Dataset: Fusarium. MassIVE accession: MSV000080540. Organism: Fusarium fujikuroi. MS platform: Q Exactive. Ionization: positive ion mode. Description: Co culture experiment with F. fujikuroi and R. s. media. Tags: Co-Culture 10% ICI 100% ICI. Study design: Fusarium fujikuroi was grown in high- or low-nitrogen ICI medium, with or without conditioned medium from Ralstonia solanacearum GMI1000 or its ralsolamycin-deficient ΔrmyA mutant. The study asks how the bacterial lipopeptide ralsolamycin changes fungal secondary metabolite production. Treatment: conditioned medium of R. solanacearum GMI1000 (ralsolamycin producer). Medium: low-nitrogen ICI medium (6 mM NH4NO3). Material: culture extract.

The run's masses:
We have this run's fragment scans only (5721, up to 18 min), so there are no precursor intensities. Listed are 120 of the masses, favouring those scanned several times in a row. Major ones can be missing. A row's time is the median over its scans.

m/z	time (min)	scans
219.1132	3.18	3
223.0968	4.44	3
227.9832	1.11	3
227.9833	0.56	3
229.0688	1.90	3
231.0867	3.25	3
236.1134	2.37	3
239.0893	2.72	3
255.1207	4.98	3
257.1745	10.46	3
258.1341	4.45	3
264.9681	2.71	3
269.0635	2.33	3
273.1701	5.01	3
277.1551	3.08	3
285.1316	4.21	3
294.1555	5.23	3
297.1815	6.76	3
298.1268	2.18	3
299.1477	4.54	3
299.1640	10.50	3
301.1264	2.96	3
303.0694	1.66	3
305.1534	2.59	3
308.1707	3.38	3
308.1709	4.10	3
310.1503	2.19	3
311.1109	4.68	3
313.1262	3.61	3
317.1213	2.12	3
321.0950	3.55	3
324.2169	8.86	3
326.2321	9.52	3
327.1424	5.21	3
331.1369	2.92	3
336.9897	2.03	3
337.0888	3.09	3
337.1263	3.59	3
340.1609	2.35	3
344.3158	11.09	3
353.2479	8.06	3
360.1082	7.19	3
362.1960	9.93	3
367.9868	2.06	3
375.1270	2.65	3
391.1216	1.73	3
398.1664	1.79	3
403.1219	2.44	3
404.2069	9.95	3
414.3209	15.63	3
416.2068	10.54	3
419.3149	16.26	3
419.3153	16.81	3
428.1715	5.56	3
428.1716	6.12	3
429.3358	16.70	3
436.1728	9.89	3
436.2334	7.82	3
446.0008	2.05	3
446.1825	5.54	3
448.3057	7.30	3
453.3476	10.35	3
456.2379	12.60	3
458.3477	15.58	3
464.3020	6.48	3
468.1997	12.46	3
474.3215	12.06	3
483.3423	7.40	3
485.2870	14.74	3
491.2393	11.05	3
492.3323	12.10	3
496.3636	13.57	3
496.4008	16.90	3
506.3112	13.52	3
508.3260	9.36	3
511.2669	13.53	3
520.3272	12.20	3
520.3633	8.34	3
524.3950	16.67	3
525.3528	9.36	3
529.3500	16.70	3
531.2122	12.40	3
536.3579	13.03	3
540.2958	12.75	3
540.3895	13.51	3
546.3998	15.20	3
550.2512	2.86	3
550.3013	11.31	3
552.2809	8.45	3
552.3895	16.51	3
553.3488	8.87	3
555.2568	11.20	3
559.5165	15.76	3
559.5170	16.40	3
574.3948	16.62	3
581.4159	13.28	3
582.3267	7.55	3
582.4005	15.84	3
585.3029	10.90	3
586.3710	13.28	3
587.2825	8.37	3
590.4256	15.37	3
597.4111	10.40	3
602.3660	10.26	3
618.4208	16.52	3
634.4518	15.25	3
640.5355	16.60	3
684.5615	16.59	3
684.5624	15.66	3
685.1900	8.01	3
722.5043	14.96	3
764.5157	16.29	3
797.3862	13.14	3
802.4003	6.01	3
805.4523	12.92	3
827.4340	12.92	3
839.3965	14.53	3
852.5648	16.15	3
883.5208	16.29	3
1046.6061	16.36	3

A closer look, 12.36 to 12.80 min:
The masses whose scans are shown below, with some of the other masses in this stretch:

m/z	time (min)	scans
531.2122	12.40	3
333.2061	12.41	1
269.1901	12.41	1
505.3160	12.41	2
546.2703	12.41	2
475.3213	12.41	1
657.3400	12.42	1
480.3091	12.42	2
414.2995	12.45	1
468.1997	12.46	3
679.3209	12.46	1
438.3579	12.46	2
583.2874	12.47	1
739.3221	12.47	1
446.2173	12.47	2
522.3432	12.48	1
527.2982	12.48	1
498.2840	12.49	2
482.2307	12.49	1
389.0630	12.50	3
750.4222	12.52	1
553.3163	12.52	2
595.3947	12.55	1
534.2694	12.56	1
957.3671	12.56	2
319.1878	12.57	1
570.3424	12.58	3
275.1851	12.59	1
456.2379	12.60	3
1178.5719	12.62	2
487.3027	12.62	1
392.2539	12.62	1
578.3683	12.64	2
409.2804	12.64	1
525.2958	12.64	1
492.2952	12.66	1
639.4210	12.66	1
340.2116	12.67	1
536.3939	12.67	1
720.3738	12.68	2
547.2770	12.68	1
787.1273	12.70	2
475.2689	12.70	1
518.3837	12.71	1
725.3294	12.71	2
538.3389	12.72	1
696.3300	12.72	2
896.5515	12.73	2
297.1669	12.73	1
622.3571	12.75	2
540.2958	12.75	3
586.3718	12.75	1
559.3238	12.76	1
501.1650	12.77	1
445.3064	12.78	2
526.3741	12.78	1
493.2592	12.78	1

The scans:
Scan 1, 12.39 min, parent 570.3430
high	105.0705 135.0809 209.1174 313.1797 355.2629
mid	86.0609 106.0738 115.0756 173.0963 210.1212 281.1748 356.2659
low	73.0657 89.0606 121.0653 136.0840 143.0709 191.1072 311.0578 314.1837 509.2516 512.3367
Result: Small ions: 143.0709 C7H11O3+, 135.0809 C9H11O+, 121.0653 C8H9O+, 115.0756 C6H11O2+, 105.0705 C8H9+, 89.0606 C4H9O2+, 86.0609 C4H8NO+, 73.0657 C4H9O+.

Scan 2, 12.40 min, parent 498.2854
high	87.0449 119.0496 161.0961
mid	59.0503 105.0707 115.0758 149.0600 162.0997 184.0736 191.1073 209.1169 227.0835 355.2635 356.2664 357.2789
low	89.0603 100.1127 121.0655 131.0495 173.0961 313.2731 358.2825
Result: Small ions: 121.0655 C8H9O+, 115.0758 C6H11O2+, 105.0707 C8H9+, 100.1127 C6H14N+, 89.0603 C4H9O2+, 87.0449 C4H7O2+.

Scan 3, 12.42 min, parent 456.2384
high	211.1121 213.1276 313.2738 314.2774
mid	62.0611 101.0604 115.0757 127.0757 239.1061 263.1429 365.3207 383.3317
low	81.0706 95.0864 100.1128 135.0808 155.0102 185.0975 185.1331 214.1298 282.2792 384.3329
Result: Ion formula probably C26H34NO6+. This scan alone may not settle the call.

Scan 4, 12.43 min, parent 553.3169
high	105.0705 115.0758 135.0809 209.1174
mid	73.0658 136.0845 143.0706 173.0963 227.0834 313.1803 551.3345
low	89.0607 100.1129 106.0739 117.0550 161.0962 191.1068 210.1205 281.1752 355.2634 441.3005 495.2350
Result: Small ions: 143.0706 C7H11O3+, 135.0809 C9H11O+, 115.0758 C6H11O2+, 105.0705 C8H9+, 89.0607 C4H9O2+, 73.0658 C4H9O+.

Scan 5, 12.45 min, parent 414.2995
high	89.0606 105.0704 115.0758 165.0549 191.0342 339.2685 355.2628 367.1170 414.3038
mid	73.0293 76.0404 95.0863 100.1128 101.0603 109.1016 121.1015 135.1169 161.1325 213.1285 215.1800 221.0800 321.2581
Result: [M+H-2H2O]+ of C26H43NO5; probably Glycoursodeoxycholic acid, CC(CCC(=O)NCC(=O)O)C1CCC2C3C(O)CC4CC(O)CCC4(C)C3CCC12C or a near isomer. (p = 0.74).
Fragment ions:
- 414.3038 = C26H40NO3+ precursor
- 355.2628 = C24H35O2+ loss of C2H5NO
- 339.2685 = C24H35O+ loss of C2H5NO2
- 321.2581 = C24H33+ loss of C2H7NO3
- 215.1800 = C16H23+
- 213.1285 = C15H17O+
- 165.0549 = C9H9O3+
- 161.1325 = C12H17+
- 135.1169 = C10H15+
- 121.1015 = C9H13+
- 115.0758 = C6H11O2+
- 109.1016 = C8H13+
- 105.0704 = C8H9+
- 101.0603 = C5H9O2+
- 100.1128 = C6H14N+
- 95.0863 = C7H11+
- 76.0404 = C2H6NO2+
- 73.0293 = C3H5O2+

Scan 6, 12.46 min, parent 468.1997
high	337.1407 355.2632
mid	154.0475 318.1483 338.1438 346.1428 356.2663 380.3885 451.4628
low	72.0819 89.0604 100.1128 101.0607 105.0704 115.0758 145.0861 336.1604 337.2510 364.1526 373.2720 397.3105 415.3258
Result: Ion formula probably C24H31NNaO7+. This scan alone may not settle the call. Much of the strong signal is not assigned to this ion.

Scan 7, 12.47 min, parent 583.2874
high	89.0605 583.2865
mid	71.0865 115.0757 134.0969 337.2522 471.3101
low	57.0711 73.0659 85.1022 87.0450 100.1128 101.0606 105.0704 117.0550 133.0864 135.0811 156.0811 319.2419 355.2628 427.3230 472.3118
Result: Ion formula probably C31H44NaO9+. (p = 0.58).
Fragment ions:
- 583.2865 = C31H44NaO9+ precursor
- 427.3230 = C28H43O3+
- 135.0811 = C9H11O+
- 117.0550 = C5H9O3+
- 115.0757 = C6H11O2+
- 105.0704 = C8H9+
- 101.0606 = C5H9O2+
- 87.0450 = C4H7O2+
- 85.1022 = C6H13+
- 73.0659 = C4H9O+
- 71.0865 = C5H11+

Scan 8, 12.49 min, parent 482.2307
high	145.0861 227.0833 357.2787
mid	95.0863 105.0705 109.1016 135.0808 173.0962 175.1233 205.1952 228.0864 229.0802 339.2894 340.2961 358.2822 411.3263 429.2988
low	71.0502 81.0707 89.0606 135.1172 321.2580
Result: Small ions: 135.1172 C10H15+, 135.0808 C9H11O+, 109.1016 C8H13+, 105.0705 C8H9+, 95.0863 C7H11+, 89.0606 C4H9O2+, 81.0707 C6H9+, 71.0502 C4H7O+.

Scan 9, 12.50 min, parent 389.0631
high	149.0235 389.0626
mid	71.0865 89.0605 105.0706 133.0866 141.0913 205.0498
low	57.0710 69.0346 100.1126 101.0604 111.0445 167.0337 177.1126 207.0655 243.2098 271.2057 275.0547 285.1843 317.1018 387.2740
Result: Ion C17H18KO8+, likely [M+K]+ of C17H18O8; structure open. This scan alone may not settle the call. (p = 0.76).
Fragment ions:
- 389.0626 = C17H18KO8+ precursor
- 207.0655 = C11H11O4+
- 205.0498 = C11H9O4+
- 167.0337 = C8H7O4+
- 149.0235 = C8H5O3+
- 141.0913 = C8H13O2+
- 133.0866 = C6H13O3+
- 111.0445 = C6H7O2+
- 105.0706 = C8H9+
- 101.0604 = C5H9O2+
- 89.0605 = C4H9O2+
- 71.0865 = C5H11+
- 69.0346 = C4H5O+
- 57.0710 = C4H9+

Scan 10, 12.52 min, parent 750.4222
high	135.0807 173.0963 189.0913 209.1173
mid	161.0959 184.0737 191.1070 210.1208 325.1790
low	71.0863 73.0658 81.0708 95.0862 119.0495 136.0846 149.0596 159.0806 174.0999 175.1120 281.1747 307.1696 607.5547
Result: Ion C43H60NO10+, likely [M+NH4]+ of C43H56O10; structure open. (p = 0.91).
Fragment ions:
- 307.1696 = C21H23O2+
- 281.1747 = C16H25O4+
- 209.1173 = C12H17O3+
- 191.1070 = C12H15O2+
- 189.0913 = C12H13O2+
- 175.1120 = C12H15O+
- 173.0963 = C12H13O+
- 161.0959 = C11H13O+
- 159.0806 = C11H11O+
- 149.0596 = C9H9O2+
- 135.0807 = C9H11O+
- 119.0495 = C8H7O+
- 95.0862 = C7H11+
- 81.0708 = C6H9+
- 73.0658 = C4H9O+
- 71.0863 = C5H11+

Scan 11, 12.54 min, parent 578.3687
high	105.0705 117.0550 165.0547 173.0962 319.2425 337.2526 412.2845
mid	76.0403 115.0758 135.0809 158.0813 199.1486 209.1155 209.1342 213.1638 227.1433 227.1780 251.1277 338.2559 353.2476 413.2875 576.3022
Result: Ion formula probably C32H52NO8+. (p = 0.70).
Fragment ions:
- 412.2845 = C26H38NO3+
- 353.2476 = C24H33O2+
- 337.2526 = C24H33O+
- 251.1277 = C14H19O4+
- 227.1433 = C16H19O+
- 213.1638 = C16H21+
- 199.1486 = C15H19+
- 173.0962 = C12H13O+
- 165.0547 = C9H9O3+
- 158.0813 = C7H12NO3+
- 135.0809 = C9H11O+
- 117.0550 = C5H9O3+
- 115.0758 = C6H11O2+
- 105.0705 = C8H9+
- 76.0403 = C2H6NO2+

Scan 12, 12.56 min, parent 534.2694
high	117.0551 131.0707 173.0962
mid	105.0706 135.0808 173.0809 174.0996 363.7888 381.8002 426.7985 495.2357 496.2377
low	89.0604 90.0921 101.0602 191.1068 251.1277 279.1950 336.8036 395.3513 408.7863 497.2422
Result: Ion formula probably C28H40NO9+. (p = 0.68).
Fragment ions:
- 279.1950 = C17H27O3+
- 251.1277 = C14H19O4+
- 191.1068 = C12H15O2+
- 173.0962 = C12H13O+
- 173.0809 = C8H13O4+
- 135.0808 = C9H11O+
- 131.0707 = C6H11O3+
- 117.0551 = C5H9O3+
- 105.0706 = C8H9+
- 101.0602 = C5H9O2+
- 90.0921 = C4H12NO+
- 89.0604 = C4H9O2+

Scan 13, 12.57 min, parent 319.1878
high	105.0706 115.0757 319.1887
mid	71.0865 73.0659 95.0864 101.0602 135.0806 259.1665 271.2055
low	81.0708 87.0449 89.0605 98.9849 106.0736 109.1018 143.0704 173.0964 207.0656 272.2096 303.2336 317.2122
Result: Ion formula probably C17H28NaO4+. (p = 0.73).
Fragment ions:
- 319.1887 = C17H28NaO4+ precursor
- 259.1665 = C15H24NaO2+ loss of C2H4O2
- 173.0964 = C12H13O+
- 143.0704 = C7H11O3+
- 135.0806 = C9H11O+
- 115.0757 = C6H11O2+
- 109.1018 = C8H13+
- 105.0706 = C8H9+
- 101.0602 = C5H9O2+
- 95.0864 = C7H11+
- 87.0449 = C4H7O2+
- 81.0708 = C6H9+
- 73.0659 = C4H9O+
- 71.0865 = C5H11+

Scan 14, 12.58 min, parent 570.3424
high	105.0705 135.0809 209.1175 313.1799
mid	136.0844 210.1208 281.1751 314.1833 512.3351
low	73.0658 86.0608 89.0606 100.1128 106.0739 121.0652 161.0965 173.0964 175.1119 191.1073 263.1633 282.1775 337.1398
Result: Small ions: 135.0809 C9H11O+, 105.0705 C8H9+, 86.0608 C4H8NO+.

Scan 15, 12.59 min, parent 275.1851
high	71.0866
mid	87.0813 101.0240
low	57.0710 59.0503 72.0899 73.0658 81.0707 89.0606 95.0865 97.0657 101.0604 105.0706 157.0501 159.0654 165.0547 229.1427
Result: Ion C14H27O5+, likely [M+H]+ of C14H26O5; structure open. (p = 0.96).
Fragment ions:
- 159.0654 = C7H11O4+
- 105.0706 = C8H9+
- 101.0240 = C4H5O3+
- 87.0813 = C5H11O+
- 71.0866 = C5H11+

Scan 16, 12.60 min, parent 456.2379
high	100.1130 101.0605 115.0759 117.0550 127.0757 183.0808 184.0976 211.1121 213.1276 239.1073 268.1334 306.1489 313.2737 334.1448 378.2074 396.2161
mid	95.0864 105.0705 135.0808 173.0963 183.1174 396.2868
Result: Ion formula probably C26H34NO6+. (p = 0.59).
Possible structures for C26H33NO6 [M+H]+ (probability):
- Erythroskyrin, CC1CC2OC(C=CC=CC=CC=CC=CC(O)=C3C(=O)C(C(C)C)N(C)C3=O)C(O)C2O1 0.18
- other 0.82
Fragment ions:
- 396.2161 = C24H30NO4+ loss of C2H4O2
- 378.2074 = C24H28NO3+ loss of C2H6O3
- 306.1489 = C20H20NO2+
- 268.1334 = C17H18NO2+
- 239.1073 = C16H15O2+
- 213.1276 = C15H17O+
- 211.1121 = C15H15O+
- 184.0976 = C9H14NO3+
- 183.1174 = C14H15+
- 183.0808 = C13H11O+
- 173.0963 = C12H13O+
- 135.0808 = C9H11O+
- 127.0757 = C7H11O2+
- 117.0550 = C5H9O3+
- 115.0759 = C6H11O2+
- 105.0705 = C8H9+
- 101.0605 = C5H9O2+
- 100.1130 = C6H14N+
- 95.0864 = C7H11+

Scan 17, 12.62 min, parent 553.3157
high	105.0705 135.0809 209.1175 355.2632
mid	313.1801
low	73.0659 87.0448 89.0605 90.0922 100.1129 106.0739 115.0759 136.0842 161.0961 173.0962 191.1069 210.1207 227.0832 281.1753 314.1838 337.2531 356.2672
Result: Small ions: 135.0809 C9H11O+, 105.0705 C8H9+.

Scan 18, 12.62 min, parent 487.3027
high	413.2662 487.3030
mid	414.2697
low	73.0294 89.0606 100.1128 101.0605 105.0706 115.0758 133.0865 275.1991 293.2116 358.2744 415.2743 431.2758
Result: Ion C27H44NaO6+, likely [M+Na]+ of C27H44O6; structure open. (p = 0.95).
Fragment ions:
- 487.3030 = C27H44NaO6+ precursor
- 413.2662 = C24H38NaO4+ loss of C3H6O2
- 275.1991 = C16H28NaO2+
- 105.0706 = C8H9+
- 73.0294 = C3H5O2+

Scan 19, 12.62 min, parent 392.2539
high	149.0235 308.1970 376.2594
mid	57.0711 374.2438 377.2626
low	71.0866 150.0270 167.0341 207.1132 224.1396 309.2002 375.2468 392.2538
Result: Ion formula probably C21H34N3O4+. This spectrum alone may not be enough to confirm it.

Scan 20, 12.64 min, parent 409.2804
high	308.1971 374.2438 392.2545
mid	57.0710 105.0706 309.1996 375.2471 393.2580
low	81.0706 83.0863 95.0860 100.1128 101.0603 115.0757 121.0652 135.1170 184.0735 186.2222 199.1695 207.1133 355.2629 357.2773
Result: Formula only (level 4): ion C21H37N4O4+; adduct uncertain.
Fragment ions:
- 392.2545 = C21H34N3O4+ loss of NH3
- 374.2438 = C21H32N3O3+ loss of H2O + NH3
- 308.1971 = C16H26N3O3+
- 207.1133 = C11H15N2O2+
- 199.1695 = C12H23O2+
- 186.2222 = C12H28N+
- 105.0706 = C8H9+
- 101.0603 = C5H9O2+
- 100.1128 = C6H14N+
- 95.0860 = C7H11+

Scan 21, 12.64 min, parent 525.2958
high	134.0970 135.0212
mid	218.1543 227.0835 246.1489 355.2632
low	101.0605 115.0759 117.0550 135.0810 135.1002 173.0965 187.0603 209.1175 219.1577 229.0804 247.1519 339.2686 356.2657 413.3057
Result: Small ions: 135.0810 C9H11O+, 134.0970 C9H12N+, 117.0550 C5H9O3+.

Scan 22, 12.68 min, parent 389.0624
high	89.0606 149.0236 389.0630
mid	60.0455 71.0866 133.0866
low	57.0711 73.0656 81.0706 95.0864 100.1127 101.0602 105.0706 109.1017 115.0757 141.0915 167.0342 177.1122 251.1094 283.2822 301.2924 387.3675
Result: Ion C17H18KO8+, likely [M+K]+ of C17H18O8; structure open. This scan alone may not settle the call. (p = 0.72).
Fragment ions:
- 389.0630 = C17H18KO8+ precursor
- 167.0342 = C8H7O4+
- 149.0236 = C8H5O3+
- 133.0866 = C6H13O3+
- 115.0757 = C6H11O2+
- 109.1017 = C8H13+
- 105.0706 = C8H9+
- 101.0602 = C5H9O2+
- 95.0864 = C7H11+
- 89.0606 = C4H9O2+
- 81.0706 = C6H9+
- 73.0656 = C4H9O+
- 71.0866 = C5H11+

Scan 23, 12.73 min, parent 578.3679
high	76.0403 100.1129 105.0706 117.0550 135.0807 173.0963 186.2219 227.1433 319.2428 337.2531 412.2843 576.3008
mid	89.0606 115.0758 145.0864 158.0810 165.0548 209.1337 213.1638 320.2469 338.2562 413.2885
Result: Ion formula probably C32H52NO8+. (p = 0.70).
Fragment ions:
- 412.2843 = C26H38NO3+
- 337.2531 = C24H33O+
- 227.1433 = C16H19O+
- 213.1638 = C16H21+
- 209.1337 = C16H17+
- 186.2219 = C12H28N+
- 173.0963 = C12H13O+
- 165.0548 = C9H9O3+
- 158.0810 = C7H12NO3+
- 145.0864 = C7H13O3+
- 135.0807 = C9H11O+
- 117.0550 = C5H9O3+
- 115.0758 = C6H11O2+
- 105.0706 = C8H9+
- 100.1129 = C6H14N+
- 76.0403 = C2H6NO2+

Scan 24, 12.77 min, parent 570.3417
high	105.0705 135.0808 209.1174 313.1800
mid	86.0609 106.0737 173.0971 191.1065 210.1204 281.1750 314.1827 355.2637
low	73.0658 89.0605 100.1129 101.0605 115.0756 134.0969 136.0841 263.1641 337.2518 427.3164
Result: Small ions: 135.0808 C9H11O+, 134.0969 C9H12N+, 115.0756 C6H11O2+, 105.0705 C8H9+, 100.1129 C6H14N+, 89.0605 C4H9O2+, 86.0609 C4H8NO+, 73.0658 C4H9O+.

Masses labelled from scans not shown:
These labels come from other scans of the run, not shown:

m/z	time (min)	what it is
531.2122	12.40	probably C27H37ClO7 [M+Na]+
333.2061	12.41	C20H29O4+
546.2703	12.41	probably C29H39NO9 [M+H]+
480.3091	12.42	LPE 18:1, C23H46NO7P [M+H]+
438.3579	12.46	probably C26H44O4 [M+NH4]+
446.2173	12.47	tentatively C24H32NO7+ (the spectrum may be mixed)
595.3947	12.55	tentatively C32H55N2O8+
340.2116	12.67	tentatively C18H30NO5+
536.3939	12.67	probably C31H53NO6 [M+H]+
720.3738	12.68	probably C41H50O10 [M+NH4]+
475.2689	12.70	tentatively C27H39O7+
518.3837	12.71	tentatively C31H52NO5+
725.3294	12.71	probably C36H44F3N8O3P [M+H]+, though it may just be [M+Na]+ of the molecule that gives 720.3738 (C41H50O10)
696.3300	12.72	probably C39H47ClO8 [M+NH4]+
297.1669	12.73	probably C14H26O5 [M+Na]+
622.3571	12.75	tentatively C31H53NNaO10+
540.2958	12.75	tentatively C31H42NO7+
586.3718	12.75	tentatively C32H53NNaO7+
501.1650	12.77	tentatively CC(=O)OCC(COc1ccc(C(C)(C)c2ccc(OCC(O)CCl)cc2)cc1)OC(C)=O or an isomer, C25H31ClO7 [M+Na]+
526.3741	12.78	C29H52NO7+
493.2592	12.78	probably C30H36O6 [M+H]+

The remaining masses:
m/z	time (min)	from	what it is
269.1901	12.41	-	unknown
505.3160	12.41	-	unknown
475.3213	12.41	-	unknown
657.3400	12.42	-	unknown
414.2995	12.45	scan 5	likely Glycoursodeoxycholic acid or an isomer, C26H43NO5 [M+H-2H2O]+
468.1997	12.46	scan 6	tentatively C24H31NNaO7+ (the spectrum may be mixed)
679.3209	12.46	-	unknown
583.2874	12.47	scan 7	tentatively C31H44NaO9+
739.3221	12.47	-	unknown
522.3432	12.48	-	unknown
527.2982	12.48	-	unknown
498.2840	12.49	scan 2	unknown
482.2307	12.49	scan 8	unknown
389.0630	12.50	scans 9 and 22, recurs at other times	probably C17H18O8 [M+K]+ (perhaps background, or a peak's tail)
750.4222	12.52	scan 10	probably C43H56O10 [M+NH4]+
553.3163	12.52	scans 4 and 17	unknown
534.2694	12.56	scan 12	tentatively C28H40NO9+
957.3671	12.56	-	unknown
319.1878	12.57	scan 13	tentatively C17H28NaO4+
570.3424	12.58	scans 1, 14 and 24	unknown
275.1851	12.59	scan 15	probably C14H26O5 [M+H]+
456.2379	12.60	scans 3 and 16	tentatively C26H34NO6+
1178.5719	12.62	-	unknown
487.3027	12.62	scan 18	probably C27H44O6 [M+Na]+
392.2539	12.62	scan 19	tentatively C21H34N3O4+
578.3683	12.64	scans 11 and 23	tentatively C32H52NO8+
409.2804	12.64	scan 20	C21H37N4O4+
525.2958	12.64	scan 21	unknown
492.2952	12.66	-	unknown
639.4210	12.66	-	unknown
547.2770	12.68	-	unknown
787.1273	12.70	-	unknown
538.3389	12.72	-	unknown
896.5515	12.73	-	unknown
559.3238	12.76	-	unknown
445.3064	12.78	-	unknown